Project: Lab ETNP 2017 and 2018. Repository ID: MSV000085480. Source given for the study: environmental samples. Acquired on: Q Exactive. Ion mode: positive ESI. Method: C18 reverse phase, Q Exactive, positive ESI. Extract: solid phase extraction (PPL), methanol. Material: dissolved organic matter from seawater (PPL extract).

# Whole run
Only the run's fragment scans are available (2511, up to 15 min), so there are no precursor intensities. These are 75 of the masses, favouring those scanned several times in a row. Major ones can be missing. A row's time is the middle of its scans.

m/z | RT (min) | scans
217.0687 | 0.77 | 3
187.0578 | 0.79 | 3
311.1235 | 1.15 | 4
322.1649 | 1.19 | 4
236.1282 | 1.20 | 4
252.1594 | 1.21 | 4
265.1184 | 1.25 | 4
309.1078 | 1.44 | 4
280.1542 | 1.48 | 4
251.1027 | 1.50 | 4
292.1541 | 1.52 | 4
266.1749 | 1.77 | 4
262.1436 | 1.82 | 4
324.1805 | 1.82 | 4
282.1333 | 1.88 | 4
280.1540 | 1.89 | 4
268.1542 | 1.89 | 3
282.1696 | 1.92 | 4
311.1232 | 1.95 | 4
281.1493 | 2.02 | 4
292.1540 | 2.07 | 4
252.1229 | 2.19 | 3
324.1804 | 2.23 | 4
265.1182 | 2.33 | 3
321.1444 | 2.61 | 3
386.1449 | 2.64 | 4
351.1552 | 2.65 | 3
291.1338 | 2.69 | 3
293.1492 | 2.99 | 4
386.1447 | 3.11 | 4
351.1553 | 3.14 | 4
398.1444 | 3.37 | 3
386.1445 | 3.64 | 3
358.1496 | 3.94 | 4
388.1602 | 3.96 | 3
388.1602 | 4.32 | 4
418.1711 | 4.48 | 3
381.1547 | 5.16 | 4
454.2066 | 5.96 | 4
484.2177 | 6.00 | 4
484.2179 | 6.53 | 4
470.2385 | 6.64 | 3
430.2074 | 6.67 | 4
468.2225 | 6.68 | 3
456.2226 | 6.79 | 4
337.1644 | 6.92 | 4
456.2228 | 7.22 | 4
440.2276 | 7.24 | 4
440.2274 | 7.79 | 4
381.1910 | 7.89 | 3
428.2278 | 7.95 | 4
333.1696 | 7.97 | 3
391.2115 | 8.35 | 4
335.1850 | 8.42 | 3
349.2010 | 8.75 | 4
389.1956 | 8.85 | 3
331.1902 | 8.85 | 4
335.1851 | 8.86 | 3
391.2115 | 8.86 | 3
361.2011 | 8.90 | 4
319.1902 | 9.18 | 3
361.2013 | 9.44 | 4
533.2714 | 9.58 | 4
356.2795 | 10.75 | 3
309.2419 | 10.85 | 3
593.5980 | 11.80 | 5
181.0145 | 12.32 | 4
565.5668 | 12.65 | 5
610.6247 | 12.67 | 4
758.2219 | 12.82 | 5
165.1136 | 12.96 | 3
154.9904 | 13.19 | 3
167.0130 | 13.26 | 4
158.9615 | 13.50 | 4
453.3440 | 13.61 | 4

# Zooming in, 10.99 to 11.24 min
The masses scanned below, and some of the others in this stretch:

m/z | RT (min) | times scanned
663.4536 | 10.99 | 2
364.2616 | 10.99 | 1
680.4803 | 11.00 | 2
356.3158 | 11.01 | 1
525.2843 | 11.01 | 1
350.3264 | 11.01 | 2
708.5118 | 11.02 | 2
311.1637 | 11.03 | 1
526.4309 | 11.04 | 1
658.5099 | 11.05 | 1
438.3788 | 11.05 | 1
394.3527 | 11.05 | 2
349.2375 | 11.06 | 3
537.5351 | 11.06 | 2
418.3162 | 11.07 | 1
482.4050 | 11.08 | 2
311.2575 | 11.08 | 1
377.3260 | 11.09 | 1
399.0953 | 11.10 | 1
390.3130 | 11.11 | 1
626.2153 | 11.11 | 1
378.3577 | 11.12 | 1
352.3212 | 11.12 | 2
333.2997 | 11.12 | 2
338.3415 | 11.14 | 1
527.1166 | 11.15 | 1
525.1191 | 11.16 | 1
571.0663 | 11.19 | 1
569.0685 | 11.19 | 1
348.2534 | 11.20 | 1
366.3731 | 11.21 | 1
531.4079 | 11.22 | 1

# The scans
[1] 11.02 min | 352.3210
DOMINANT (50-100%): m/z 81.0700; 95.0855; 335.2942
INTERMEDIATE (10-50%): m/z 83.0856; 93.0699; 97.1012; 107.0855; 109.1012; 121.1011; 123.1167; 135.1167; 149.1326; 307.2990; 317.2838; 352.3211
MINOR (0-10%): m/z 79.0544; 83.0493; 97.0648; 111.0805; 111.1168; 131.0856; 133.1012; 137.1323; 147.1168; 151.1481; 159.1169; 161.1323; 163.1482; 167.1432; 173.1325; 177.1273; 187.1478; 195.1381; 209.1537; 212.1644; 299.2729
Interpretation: Tentatively the lipid FA 22:3 (C22H38O2, [M+NH4]+).
Fragment ions: 79.0544 C6H7+; 81.0700 C6H9+; 83.0493 C5H7O+; 83.0856 C6H11+; 93.0699 C7H9+; 95.0855 C7H11+; 97.0648 C6H9O+; 97.1012 C7H13+; 107.0855 C8H11+; 109.1012 C8H13+; 111.0805 C7H11O+; 111.1168 C8H15+; 121.1011 C9H13+; 123.1167 C9H15+; 131.0856 C10H11+; 133.1012 C10H13+; 135.1167 C10H15+; 137.1323 C10H17+; 147.1168 C11H15+; 149.1326 C11H17+; 151.1481 C11H19+; 159.1169 C12H15+; 161.1323 C12H17+; 163.1482 C12H19+; 167.1432 C11H19O+; 173.1325 C13H17+; 177.1273 C12H17O+; 187.1478 C14H19+; 195.1381 C12H19O2+; 209.1537 C13H21O2+; 212.1644 C12H22NO2+; 299.2729 C22H35+; 307.2990 C21H39O+; 317.2838 C22H37O+; 335.2942 C22H39O2+; 352.3211 C22H42NO2+ (precursor)

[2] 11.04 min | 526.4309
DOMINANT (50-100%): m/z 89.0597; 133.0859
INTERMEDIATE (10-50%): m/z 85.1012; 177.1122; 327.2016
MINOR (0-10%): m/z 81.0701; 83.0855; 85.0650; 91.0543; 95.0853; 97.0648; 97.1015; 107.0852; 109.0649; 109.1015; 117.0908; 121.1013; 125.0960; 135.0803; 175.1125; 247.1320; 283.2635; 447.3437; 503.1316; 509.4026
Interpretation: Ion C27H60NO8+, likely [M+NH4]+ of C27H56O8; structure open. Class: Organooxygen compounds.
Ranked candidates for C27H56O8 [M+NH4]+: CCCCCCCCCCCCCOCCOCCOCCOCCOCCOCCOCCO (0.23); CC(C)CCCCCCCCCCOCCOCCOCCOCCOCCOCCOCCO (0.08); none of these (0.69)
Fragment ions: 81.0701 C6H9+; 83.0855 C6H11+; 85.0650 C5H9O+; 85.1012 C6H13+; 91.0543 C7H7+; 95.0853 C7H11+; 97.0648 C6H9O+; 97.1015 C7H13+; 107.0852 C8H11+; 109.0649 C7H9O+; 109.1015 C8H13+; 117.0908 C6H13O2+; 121.1013 C9H13+; 125.0960 C8H13O+; 135.0803 C9H11O+; 175.1125 C12H15O+; 283.2635 C18H35O2+; 327.2016 C14H31O8+

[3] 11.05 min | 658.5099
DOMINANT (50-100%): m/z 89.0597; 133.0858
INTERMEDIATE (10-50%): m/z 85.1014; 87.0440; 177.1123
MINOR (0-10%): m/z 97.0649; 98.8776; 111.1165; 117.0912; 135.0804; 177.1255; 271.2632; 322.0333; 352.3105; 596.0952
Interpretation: Tentatively C13-Alcohol-10-ethoxylate, CCCCCCCCCCCCCOCCOCCOCCOCCOCCOCCOCCOCCOCCOCCO or a related isomer (C33H68O11, [M+NH4]+). Class: Organooxygen compounds.
Ranked candidates for C33H68O11 [M+NH4]+: C13-Alcohol-10-ethoxylate, CCCCCCCCCCCCCOCCOCCOCCOCCOCCOCCOCCOCCOCCOCCO (0.41); CC(C)CCCCCCCCCCOCCOCCOCCOCCOCCOCCOCCOCCOCCOCCO (0.05); none of these (0.54)
Fragment ions: 85.1014 C6H13+; 87.0440 C4H7O2+; 89.0597 C4H9O2+; 117.0912 C6H13O2+; 133.0858 C6H13O3+; 177.1123 C8H17O4+; 271.2632 C17H35O2+

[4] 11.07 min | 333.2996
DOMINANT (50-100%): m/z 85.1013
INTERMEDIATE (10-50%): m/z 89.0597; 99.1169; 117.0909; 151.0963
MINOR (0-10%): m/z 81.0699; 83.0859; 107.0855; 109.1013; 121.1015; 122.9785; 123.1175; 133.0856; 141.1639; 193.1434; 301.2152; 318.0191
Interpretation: Ion C19H41O4+, likely [M+H]+ of C19H40O4; structure open. Class: Organooxygen compounds.
Ranked candidates for C19H40O4 [M+H]+: 1-[1-(1-decoxypropan-2-yloxy)propan-2-yloxy]propan-2-ol, CCCCCCCCCCOCC(C)OCC(C)OCC(C)O (0.26); 2-[2-(2-tridecoxyethoxy)ethoxy]ethanol, CCCCCCCCCCCCCOCCOCCOCCO (0.11); CC(CO)OCC(C)OCC(C)OC(C)(C)C(C)CC(C)(C)C (0.03); none of these (0.60)
Fragment ions: 83.0859 C6H11+; 85.1013 C6H13+; 99.1169 C7H15+; 117.0909 C6H13O2+; 151.0963 C6H15O4+

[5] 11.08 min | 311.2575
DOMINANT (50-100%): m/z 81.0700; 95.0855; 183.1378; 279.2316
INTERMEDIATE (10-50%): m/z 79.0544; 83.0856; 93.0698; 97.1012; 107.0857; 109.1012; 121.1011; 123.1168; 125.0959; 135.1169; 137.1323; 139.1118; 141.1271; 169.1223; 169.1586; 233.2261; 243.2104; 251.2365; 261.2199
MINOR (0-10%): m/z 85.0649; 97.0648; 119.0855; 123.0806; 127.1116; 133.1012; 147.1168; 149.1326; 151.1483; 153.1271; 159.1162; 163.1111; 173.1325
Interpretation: Likely the lipid FA 18:2;O methyl ester (C19H34O3, [M+H]+).
Fragment ions: 79.0544 C6H7+; 81.0700 C6H9+; 83.0856 C6H11+; 85.0649 C5H9O+; 93.0698 C7H9+; 95.0855 C7H11+; 97.0648 C6H9O+; 97.1012 C7H13+; 107.0857 C8H11+; 109.1012 C8H13+; 119.0855 C9H11+; 121.1011 C9H13+; 123.0806 C8H11O+; 123.1168 C9H15+; 125.0959 C8H13O+; 127.1116 C8H15O+; 133.1012 C10H13+; 135.1169 C10H15+; 137.1323 C10H17+; 139.1118 C9H15O+; 141.1271 C9H17O+; 147.1168 C11H15+; 149.1326 C11H17+; 151.1483 C11H19+; 153.1271 C10H17O+; 159.1162 C12H15+; 163.1111 C11H15O+; 169.1223 C10H17O2+; 169.1586 C11H21O+; 183.1378 C11H19O2+; 233.2261 C17H29+; 243.2104 C18H27+; 251.2365 C17H31O+; 279.2316 C18H31O2+

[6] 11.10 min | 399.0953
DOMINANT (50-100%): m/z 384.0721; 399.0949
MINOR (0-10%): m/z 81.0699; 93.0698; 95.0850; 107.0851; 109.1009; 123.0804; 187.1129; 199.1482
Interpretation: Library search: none. Candidate ion formulas, none certain: C22H24BrO2+, score 0.77; C17H20ClN2O7+, score 0.10. If C22H24BrO2+: fragment formulas: 199.1482 C15H19+, 123.0804 C8H11O+, 109.1009 C8H13+, 107.0851 C8H11+, 95.0850 C7H11+, 93.0698 C7H9+, 81.0699 C6H9+.

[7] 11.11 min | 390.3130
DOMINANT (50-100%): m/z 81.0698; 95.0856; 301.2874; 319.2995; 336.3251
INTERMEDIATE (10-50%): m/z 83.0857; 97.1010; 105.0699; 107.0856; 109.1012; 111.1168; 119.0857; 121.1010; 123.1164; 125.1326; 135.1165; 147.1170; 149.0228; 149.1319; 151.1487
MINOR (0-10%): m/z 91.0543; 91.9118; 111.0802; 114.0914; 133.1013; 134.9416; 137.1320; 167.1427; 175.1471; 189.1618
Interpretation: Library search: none. No formula scored well. Small ions: 167.1427 C11H19O+, 149.0228 C8H5O3+, 147.1170 C11H15+, 137.1320 C10H17+, 135.1165 C10H15+, 133.1013 C10H13+, 125.1326 C9H17+, 123.1164 C9H15+, 121.1010 C9H13+, 119.0857 C9H11+, 114.0914 C6H12NO+, 111.1168 C8H15+, 111.0802 C7H11O+, 109.1012 C8H13+, 107.0856 C8H11+, 105.0699 C8H9+, 97.1010 C7H13+, 95.0856 C7H11+, 91.0543 C7H7+, 83.0857 C6H11+, 81.0698 C6H9+.

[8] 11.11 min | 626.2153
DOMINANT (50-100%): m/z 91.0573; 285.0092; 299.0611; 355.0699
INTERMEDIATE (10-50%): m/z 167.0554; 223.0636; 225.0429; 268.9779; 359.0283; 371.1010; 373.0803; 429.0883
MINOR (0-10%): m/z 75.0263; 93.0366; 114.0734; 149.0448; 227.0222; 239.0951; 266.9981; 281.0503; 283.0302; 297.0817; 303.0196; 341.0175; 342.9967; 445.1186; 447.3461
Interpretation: Reads as siloxane background ion.

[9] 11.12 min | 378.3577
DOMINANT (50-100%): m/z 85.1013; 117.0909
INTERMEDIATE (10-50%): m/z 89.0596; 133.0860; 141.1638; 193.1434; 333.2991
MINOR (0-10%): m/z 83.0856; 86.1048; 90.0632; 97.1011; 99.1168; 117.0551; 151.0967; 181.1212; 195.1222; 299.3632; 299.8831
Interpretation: Ion formula probably C21H48NO4+. Class: Organooxygen compounds.
Ranked candidates for C21H44O4 [M+NH4]+: 1-[2-[2-(2-propoxyethoxy)ethoxy]ethoxy]dodecane, CCCCCCCCCCCCOCCOCCOCCOCCC (0.17); none of these (0.83)
Fragment ions: 83.0856 C6H11+; 85.1013 C6H13+; 97.1011 C7H13+; 99.1168 C7H15+; 117.0909 C6H13O2+; 141.1638 C10H21+; 151.0967 C6H15O4+; 193.1434 C9H21O4+; 333.2991 C19H41O4+

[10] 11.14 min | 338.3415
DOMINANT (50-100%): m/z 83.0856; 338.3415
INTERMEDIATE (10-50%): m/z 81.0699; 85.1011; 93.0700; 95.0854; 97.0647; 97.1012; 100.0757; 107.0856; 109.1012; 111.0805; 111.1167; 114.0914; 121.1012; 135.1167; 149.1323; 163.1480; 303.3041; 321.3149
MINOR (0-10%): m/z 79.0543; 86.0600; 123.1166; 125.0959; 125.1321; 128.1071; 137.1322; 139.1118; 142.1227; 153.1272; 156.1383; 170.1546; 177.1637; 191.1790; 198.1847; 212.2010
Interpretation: Ion C22H44NO+, likely [M+H]+ of C22H43NO; structure open. Class: Fatty Acyls.
Fragment ions: 79.0543 C6H7+; 81.0699 C6H9+; 83.0856 C6H11+; 85.1011 C6H13+; 86.0600 C4H8NO+; 93.0700 C7H9+; 95.0854 C7H11+; 97.0647 C6H9O+; 97.1012 C7H13+; 100.0757 C5H10NO+; 107.0856 C8H11+; 109.1012 C8H13+; 111.0805 C7H11O+; 111.1167 C8H15+; 114.0914 C6H12NO+; 121.1012 C9H13+; 123.1166 C9H15+; 125.0959 C8H13O+; 125.1321 C9H17+; 128.1071 C7H14NO+; 135.1167 C10H15+; 137.1322 C10H17+; 139.1118 C9H15O+; 142.1227 C8H16NO+; 149.1323 C11H17+; 153.1272 C10H17O+; 156.1383 C9H18NO+; 163.1480 C12H19+; 170.1546 C10H20NO+; 177.1637 C13H21+; 198.1847 C12H24NO+; 212.2010 C13H26NO+; 303.3041 C22H39+; 321.3149 C22H41O+; 338.3415 C22H44NO+ (precursor)

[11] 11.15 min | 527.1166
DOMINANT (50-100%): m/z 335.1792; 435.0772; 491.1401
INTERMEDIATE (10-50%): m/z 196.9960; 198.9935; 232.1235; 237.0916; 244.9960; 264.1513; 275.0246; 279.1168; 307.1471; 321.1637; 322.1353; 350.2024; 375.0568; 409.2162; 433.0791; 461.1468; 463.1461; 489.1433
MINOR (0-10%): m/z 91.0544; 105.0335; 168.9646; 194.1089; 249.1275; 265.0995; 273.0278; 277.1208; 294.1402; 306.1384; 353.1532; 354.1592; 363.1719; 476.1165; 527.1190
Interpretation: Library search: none. No formula scored well. Neutral losses: HCl to 491.1401. Small ions: 91.0544 C7H7+.

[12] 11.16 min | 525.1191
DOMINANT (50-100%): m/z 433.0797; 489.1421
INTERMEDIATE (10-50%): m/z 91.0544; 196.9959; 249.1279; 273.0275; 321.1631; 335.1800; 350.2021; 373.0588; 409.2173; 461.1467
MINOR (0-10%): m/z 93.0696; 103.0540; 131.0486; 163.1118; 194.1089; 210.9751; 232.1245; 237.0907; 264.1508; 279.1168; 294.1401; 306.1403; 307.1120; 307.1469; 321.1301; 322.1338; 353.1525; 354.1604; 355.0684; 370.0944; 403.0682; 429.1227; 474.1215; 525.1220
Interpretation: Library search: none. No formula scored well. Neutral losses: HCl to 489.1421. Small ions: 91.0544 C7H7+.

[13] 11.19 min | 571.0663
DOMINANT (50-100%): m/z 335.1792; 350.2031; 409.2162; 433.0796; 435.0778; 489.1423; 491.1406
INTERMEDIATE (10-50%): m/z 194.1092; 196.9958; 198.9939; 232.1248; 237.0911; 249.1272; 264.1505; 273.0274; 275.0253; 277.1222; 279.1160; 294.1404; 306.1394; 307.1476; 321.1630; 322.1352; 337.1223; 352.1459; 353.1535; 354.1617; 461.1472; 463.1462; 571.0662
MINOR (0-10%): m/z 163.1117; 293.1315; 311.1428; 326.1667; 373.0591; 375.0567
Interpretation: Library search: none. No formula scored well. Small ions: 163.1117 C11H15O+.

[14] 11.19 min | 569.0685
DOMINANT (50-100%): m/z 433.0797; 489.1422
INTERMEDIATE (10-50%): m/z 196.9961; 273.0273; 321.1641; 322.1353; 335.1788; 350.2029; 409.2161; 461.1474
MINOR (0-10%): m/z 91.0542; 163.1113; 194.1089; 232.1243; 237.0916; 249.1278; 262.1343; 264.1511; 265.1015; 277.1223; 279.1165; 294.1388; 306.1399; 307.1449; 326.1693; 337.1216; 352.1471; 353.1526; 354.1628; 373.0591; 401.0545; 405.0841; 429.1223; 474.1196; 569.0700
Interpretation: Ion C29H31Br2O2+, likely [M+H]+ of C29H30Br2O2; structure open. A better scan would help confirm this.
Fragment ions: 91.0542 C7H7+; 196.9961 C9H10Br+; 237.0916 C16H13O2+; 249.1278 C18H17O+; 265.1015 C21H13+; 273.0273 C15H14Br+; 277.1223 C19H17O2+; 279.1165 C22H15+; 373.0591 C23H18Br+; 433.0797 C25H22BrO2+; 461.1474 C28H30BrO+; 489.1422 C29H30BrO2+; 569.0700 C29H31Br2O2+ (precursor)

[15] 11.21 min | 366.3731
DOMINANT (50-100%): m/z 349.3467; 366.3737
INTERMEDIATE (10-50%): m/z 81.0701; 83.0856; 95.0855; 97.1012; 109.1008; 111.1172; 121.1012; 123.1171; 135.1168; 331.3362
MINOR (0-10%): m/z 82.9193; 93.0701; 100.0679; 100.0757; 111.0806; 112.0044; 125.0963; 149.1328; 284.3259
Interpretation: Ion C24H48NO+, likely [M+H]+ of C24H47NO; structure open.
Fragment ions: 81.0701 C6H9+; 83.0856 C6H11+; 93.0701 C7H9+; 95.0855 C7H11+; 97.1012 C7H13+; 100.0757 C5H10NO+; 109.1008 C8H13+; 111.0806 C7H11O+; 111.1172 C8H15+; 121.1012 C9H13+; 123.1171 C9H15+; 125.0963 C8H13O+; 135.1168 C10H15+; 149.1328 C11H17+; 331.3362 C24H43+; 349.3467 C24H45O+; 366.3737 C24H48NO+ (precursor)

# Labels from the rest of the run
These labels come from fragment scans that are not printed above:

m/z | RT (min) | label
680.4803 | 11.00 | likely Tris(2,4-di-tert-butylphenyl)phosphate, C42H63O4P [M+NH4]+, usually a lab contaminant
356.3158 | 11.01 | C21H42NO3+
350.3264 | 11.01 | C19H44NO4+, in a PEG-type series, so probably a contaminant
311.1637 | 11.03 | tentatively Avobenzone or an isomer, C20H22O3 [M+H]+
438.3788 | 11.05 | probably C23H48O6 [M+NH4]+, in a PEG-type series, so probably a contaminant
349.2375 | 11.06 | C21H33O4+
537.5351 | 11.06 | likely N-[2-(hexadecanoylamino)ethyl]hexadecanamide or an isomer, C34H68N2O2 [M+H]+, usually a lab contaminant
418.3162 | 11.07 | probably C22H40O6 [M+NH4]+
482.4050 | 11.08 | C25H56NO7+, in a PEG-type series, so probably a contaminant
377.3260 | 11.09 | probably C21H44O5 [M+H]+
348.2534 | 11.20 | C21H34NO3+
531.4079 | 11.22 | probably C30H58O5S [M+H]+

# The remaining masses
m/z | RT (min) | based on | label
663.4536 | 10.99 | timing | probably [M+H]+ of the molecule that gives 680.4803 (likely Tris(2,4-di-tert-butylphenyl)phosphate), usually a lab contaminant
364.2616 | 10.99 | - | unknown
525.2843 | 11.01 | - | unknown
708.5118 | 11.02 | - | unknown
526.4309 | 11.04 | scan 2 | probably C27H56O8 [M+NH4]+, in a PEG-type series, so probably a contaminant
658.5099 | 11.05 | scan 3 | tentatively C13-Alcohol-10-ethoxylate or an isomer, C33H68O11 [M+NH4]+, usually a lab contaminant
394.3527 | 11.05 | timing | probably [M+NH4]+ of the molecule that gives 377.3260 (C21H44O5)
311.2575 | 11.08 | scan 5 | likely FA 18:2;O methyl ester, C19H34O3 [M+H]+
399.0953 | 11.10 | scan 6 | unknown
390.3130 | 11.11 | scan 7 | unknown
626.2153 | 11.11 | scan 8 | probably a siloxane background ion
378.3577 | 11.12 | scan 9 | tentatively C21H48NO4+
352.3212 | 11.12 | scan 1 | tentatively FA 22:3, C22H38O2 [M+NH4]+
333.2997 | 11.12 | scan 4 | probably C19H40O4 [M+H]+
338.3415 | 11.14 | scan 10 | probably C22H43NO [M+H]+
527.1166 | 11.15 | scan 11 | unknown
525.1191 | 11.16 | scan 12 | unknown
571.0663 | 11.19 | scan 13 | unknown
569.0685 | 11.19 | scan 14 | probably C29H30Br2O2 [M+H]+
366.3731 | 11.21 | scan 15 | probably C24H47NO [M+H]+

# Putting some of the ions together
- At 11.00 min, 2 masses probably come from one molecule, likely Tris(2,4-di-tert-butylphenyl)phosphate (C42H63O4P), usually a lab contaminant: 680.4803 [M+NH4]+ and 663.4536 [M+H]+.
- At 11.09 min, 2 masses probably come from one molecule, C21H44O5: 377.3260 [M+H]+ and 394.3527 [M+NH4]+.